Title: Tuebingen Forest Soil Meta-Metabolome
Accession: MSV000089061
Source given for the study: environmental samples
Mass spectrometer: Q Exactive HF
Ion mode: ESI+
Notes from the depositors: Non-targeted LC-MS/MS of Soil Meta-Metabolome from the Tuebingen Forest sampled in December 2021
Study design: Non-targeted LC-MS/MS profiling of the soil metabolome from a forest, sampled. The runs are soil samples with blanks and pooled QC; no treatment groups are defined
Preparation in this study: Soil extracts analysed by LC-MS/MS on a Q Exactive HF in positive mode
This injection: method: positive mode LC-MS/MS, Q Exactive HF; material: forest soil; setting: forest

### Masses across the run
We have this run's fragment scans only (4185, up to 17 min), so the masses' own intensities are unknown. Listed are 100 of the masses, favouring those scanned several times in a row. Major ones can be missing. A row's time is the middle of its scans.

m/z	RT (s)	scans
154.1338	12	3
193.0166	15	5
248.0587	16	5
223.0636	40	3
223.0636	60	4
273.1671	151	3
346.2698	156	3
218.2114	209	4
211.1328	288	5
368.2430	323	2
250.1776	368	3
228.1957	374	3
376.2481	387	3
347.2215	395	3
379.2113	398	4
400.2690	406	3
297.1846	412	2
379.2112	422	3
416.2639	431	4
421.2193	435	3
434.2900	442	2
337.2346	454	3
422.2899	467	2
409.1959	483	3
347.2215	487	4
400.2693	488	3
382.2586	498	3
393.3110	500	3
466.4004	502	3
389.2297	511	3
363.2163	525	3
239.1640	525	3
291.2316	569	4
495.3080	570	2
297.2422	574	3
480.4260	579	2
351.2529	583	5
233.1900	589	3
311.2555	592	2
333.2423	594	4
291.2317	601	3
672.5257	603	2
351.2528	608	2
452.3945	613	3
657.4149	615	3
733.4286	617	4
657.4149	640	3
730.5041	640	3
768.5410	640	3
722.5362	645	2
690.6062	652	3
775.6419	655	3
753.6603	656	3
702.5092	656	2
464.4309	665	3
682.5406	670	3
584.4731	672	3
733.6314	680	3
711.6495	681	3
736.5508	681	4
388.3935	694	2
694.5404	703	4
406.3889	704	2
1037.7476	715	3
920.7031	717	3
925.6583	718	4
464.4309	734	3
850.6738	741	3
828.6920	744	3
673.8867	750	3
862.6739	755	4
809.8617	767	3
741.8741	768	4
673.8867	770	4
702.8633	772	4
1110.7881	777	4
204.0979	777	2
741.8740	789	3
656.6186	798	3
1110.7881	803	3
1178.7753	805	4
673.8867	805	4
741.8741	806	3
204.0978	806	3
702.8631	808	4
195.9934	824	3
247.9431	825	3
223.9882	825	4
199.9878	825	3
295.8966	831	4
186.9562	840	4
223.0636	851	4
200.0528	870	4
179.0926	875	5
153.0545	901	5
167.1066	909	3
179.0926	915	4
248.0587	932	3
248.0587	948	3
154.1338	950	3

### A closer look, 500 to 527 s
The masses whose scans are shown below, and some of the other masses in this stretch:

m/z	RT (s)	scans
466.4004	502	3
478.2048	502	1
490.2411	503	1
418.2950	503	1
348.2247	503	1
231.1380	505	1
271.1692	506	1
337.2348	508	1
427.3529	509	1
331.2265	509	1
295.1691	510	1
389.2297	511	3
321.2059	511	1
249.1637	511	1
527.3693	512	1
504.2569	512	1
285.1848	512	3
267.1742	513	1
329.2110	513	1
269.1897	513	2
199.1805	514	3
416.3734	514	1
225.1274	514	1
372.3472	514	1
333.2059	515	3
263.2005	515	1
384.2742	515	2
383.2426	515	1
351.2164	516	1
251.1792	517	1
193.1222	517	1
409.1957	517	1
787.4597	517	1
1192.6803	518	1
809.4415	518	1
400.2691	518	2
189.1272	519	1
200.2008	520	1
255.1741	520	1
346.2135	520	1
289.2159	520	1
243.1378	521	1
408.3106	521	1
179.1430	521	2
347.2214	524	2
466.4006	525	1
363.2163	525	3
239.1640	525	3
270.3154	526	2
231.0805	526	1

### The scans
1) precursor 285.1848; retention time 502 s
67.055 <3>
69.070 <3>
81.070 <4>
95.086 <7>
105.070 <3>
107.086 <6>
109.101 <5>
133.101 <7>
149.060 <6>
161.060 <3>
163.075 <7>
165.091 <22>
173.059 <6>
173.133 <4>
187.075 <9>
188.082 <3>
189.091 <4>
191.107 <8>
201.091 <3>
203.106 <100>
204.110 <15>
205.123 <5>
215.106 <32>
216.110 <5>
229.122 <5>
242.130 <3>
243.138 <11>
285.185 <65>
Assigned product ions: 215.106 C14H15O2+, 203.106 C13H15O2+, 165.091 C10H13O2+. The ion is C19H25O2+. (p = 0.99)

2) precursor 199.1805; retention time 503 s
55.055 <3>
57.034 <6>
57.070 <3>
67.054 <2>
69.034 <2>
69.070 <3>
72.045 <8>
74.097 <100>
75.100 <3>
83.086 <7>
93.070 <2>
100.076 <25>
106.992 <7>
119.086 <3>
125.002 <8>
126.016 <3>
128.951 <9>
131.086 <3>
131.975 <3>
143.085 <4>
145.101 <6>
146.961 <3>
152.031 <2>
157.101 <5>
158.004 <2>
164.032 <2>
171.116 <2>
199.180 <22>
Assigned ions: 100.076 C5H10NO+, 74.097 C4H12N+, 72.045 C3H6NO+. C11H23N2O+; most likely C11H22N2O as [M+H]+. No structure assigned. (p = 0.96). Class: Organic carbonic acids and derivatives.
Structure candidates for C11H22N2O [M+H]+, most likely first:
- 3-cyclohexyl-1,1-diethylurea, CCN(CC)C(=O)NC1CCCCC1 (45%)
- other (55%)

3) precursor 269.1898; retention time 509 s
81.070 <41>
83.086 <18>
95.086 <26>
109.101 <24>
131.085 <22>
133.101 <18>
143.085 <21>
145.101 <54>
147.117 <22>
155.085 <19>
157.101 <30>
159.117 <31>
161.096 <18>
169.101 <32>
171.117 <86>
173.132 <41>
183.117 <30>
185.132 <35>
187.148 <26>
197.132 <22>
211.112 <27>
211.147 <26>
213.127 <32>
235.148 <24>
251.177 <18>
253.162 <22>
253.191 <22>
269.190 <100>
The ion is C19H25O+. (p = 1.00)

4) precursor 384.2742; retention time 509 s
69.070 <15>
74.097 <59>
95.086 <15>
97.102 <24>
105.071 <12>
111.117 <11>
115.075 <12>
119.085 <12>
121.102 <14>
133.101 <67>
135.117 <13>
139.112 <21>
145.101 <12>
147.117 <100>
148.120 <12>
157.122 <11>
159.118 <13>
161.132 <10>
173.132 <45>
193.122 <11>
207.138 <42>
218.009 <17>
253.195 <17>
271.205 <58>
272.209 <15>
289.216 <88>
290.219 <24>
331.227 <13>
The ion is C21H38NO5+. (p = 1.00)

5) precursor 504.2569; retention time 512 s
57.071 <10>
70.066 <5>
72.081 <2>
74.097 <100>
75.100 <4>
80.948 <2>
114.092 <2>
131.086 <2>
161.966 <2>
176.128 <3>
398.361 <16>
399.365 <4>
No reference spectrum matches. Tentative formulas, best first: C20H43NO11P+, score 0.28. Low-mass fragments fit 74.097 C4H12N+, 70.066 C4H8N+.

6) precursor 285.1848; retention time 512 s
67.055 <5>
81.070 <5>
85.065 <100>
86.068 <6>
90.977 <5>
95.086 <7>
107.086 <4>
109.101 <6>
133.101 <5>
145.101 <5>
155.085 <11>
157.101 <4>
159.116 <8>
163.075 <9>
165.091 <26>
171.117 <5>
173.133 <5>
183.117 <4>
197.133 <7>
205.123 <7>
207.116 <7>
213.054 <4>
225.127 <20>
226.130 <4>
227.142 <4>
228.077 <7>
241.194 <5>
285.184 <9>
Fragments: 225.127 C16H17O+, 165.091 C10H13O2+, 155.085 C12H11+, 85.065 C5H9O+. The ion is C19H25O2+. (p = 0.99)

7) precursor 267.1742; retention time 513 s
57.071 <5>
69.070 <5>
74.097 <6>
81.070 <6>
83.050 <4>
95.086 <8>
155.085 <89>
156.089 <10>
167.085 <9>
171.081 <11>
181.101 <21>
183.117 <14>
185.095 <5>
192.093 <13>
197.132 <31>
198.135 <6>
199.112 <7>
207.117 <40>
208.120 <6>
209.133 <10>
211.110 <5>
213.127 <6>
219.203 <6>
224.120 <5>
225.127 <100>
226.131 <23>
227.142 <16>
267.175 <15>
The ion is C19H23O+. (p = 1.00)

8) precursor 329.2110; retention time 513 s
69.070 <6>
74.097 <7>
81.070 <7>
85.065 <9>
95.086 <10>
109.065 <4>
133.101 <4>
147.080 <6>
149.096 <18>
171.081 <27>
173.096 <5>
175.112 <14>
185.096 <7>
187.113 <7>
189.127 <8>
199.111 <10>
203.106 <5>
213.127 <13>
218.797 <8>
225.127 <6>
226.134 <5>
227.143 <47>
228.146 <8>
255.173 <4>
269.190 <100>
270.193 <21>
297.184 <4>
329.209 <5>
The ion is C21H29O3+. (p = 1.00)

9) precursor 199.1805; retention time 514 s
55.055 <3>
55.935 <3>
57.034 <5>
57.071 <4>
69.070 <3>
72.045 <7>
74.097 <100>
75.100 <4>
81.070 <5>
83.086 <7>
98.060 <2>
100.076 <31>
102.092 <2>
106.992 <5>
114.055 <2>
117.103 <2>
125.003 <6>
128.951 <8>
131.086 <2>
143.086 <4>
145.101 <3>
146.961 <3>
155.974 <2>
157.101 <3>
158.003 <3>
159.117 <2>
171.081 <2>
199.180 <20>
Fragments: 100.076 C5H10NO+, 83.086 C6H11+, 81.070 C6H9+, 74.097 C4H12N+, 72.045 C3H6NO+, 57.034 C3H5O+. C11H23N2O+; most likely C11H22N2O as [M+H]+. No structure assigned. (p = 0.96).
Structure candidates for C11H22N2O [M+H]+, most likely first:
- 3-cyclohexyl-1,1-diethylurea, CCN(CC)C(=O)NC1CCCCC1 (45%)
- other (55%)

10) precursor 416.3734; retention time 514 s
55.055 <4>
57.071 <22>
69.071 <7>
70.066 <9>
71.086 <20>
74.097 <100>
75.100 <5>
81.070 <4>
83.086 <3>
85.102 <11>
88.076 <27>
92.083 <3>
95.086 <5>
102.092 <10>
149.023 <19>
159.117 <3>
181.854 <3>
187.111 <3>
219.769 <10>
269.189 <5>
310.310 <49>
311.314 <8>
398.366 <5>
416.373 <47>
Fragment formulas: 310.310 C20H40NO+, 88.076 C4H10NO+, 85.102 C6H13+, 74.097 C4H12N+, 71.086 C5H11+, 57.071 C4H9+. The ion is C24H50NO4+. (p = 0.93)

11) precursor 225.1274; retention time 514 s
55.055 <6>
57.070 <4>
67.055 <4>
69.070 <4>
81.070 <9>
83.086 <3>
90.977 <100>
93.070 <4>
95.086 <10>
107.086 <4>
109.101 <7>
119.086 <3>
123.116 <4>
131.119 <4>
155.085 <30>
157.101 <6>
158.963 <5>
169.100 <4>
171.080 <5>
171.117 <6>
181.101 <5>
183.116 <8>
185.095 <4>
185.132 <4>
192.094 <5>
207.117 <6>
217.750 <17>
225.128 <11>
Assigned product ions: 155.085 C12H11+, 95.086 C7H11+, 81.070 C6H9+. The ion is C16H17O+. Much of the strong signal is not assigned to this ion.

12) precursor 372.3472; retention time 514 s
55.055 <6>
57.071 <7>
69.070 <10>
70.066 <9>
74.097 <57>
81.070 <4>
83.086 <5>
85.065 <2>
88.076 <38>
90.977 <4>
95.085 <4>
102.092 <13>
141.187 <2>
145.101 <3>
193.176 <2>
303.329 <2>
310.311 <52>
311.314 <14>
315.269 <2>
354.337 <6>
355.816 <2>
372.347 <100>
Assigned product ions: 310.311 C20H40NO+, 102.092 C5H12NO+, 88.076 C4H10NO+, 74.097 C4H12N+, 70.066 C4H8N+, 69.070 C5H9+. C22H46NO3+; most likely C22H45NO3 as [M+H]+. No structure assigned. (p = 0.80).
Structure candidates for C22H45NO3 [M+H]+, most likely first:
- CCCCCCC=CCCCCCCCCN(CCO)CCOCCO (in silico) (13%)
- other (87%)

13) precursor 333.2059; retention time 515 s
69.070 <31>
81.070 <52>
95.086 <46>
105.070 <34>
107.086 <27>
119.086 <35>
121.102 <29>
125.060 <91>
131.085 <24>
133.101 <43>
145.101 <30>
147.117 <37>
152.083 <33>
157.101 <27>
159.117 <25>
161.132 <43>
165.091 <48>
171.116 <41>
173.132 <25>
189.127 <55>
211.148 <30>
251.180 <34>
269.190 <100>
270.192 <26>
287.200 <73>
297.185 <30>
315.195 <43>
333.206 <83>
Fragment formulas: 287.200 C19H27O2+, 269.190 C19H25O+, 189.127 C13H17O+, 165.091 C10H13O2+, 125.060 C7H9O2+, 81.070 C6H9+. The ion is C20H29O4+. (p = 1.00)

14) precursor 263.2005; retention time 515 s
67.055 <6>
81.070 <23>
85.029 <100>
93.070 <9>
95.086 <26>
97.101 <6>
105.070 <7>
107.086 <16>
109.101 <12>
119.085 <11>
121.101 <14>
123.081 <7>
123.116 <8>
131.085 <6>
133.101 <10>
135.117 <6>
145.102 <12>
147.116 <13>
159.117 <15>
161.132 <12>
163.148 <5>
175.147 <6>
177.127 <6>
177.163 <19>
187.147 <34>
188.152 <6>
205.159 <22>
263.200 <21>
Assigned product ions: 187.147 C14H19+, 95.086 C7H11+, 85.029 C4H5O2+. The ion is C17H27O2+. (p = 0.99)

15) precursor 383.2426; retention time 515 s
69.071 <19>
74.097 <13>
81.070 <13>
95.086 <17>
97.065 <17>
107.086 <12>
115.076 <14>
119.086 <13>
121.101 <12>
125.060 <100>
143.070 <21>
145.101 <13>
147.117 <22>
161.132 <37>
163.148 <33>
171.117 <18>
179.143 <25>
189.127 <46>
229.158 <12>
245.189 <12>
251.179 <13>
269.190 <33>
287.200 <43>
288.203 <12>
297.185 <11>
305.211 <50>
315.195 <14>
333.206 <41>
Assigned ions: 305.211 C19H29O3+, 287.200 C19H27O2+, 189.127 C13H17O+, 125.060 C7H9O2+. C21H35O6+; most likely C21H34O6 as [M+H]+. No structure assigned. (p = 0.88)

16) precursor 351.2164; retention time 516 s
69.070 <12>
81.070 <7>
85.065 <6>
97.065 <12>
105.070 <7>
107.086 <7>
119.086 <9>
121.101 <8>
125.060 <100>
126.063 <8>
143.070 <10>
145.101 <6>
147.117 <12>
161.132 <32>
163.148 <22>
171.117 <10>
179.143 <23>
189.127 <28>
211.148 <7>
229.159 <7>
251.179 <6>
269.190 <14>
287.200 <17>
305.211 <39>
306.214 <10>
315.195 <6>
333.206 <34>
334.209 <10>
Fragments: 333.206 C20H29O4+, 305.211 C19H29O3+, 189.127 C13H17O+, 179.143 C12H19O+, 161.132 C12H17+, 125.060 C7H9O2+. The ion is C20H31O5+. (p = 1.00)

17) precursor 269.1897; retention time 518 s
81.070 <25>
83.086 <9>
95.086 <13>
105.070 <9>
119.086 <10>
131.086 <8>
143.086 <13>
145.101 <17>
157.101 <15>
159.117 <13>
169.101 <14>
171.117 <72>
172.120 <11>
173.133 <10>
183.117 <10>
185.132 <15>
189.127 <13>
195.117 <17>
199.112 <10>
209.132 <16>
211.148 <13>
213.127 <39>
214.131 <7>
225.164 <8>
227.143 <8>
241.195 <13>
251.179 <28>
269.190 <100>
Peaks explained: 251.179 C19H23+, 213.127 C15H17O+, 195.117 C15H15+, 171.117 C13H15+, 145.101 C11H13+, 81.070 C6H9+. The ion is C19H25O+. (p = 1.00)

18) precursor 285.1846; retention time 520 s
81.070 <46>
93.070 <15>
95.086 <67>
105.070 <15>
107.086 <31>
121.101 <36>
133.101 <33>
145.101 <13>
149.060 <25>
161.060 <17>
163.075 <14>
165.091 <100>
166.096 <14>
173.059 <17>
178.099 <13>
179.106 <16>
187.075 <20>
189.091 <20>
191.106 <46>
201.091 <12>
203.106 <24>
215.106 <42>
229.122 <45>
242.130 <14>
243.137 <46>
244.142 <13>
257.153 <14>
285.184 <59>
Assigned product ions: 243.137 C16H19O2+, 229.122 C15H17O2+, 191.106 C12H15O2+, 165.091 C10H13O2+, 95.086 C7H11+, 81.070 C6H9+. The ion is C19H25O2+. (p = 0.99)

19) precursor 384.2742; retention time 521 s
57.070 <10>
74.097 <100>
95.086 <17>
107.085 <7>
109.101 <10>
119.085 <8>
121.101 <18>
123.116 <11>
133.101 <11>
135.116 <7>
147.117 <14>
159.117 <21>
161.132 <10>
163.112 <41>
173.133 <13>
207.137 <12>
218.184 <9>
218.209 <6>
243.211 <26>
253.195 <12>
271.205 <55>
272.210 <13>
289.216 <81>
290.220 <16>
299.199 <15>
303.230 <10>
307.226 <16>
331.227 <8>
Assigned product ions: 289.216 C19H29O2+, 271.205 C19H27O+. The ion is C21H38NO5+. (p = 1.00)

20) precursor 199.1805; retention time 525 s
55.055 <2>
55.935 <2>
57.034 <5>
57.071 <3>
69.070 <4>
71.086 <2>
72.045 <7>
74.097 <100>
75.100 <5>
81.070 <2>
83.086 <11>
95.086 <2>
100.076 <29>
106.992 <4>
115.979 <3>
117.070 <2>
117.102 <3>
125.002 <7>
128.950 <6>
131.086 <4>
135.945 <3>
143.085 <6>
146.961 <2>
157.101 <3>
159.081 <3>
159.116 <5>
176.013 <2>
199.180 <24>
Fragments: 100.076 C5H10NO+, 74.097 C4H12N+. C11H23N2O+; most likely C11H22N2O as [M+H]+. No structure assigned. (p = 0.96). Class: Organic carbonic acids and derivatives.
Structure candidates for C11H22N2O [M+H]+, most likely first:
- 3-cyclohexyl-1,1-diethylurea, CCN(CC)C(=O)NC1CCCCC1 (45%)
- other (55%)

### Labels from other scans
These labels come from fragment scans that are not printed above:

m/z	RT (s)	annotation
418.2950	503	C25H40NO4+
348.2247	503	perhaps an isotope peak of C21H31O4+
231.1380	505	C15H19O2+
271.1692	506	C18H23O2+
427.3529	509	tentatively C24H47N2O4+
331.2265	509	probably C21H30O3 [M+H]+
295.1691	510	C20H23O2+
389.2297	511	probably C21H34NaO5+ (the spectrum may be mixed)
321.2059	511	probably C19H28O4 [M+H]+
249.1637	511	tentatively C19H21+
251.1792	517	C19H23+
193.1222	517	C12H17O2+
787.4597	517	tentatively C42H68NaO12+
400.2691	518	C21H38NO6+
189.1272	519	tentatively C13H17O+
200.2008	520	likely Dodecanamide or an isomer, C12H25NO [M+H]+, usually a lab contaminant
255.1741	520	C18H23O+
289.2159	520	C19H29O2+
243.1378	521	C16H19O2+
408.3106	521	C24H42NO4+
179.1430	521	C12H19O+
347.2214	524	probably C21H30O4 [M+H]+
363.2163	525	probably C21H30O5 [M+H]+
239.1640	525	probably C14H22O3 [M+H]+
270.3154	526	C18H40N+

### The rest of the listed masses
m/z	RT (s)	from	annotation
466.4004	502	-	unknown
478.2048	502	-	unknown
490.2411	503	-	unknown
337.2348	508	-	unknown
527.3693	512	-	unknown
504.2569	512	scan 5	unknown
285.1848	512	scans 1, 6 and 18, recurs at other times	C19H25O2+ (perhaps background, or a peak's tail)
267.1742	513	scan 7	C19H23O+
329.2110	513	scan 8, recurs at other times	C21H29O3+ (perhaps background, or a peak's tail)
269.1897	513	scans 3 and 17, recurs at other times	C19H25O+ (perhaps background, or a peak's tail)
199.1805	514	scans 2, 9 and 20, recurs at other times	probably C11H22N2O [M+H]+ (perhaps background, or a peak's tail)
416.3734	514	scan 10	C24H50NO4+
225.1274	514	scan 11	probably C16H17O+ (the spectrum may be mixed)
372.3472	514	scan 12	probably C22H45NO3 [M+H]+
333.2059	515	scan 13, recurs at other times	C20H29O4+ (perhaps background, or a peak's tail)
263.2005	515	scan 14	C17H27O2+
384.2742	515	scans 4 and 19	C21H38NO5+
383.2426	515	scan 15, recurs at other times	probably C21H34O6 [M+H]+ (perhaps background, or a peak's tail)
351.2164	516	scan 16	C20H31O5+
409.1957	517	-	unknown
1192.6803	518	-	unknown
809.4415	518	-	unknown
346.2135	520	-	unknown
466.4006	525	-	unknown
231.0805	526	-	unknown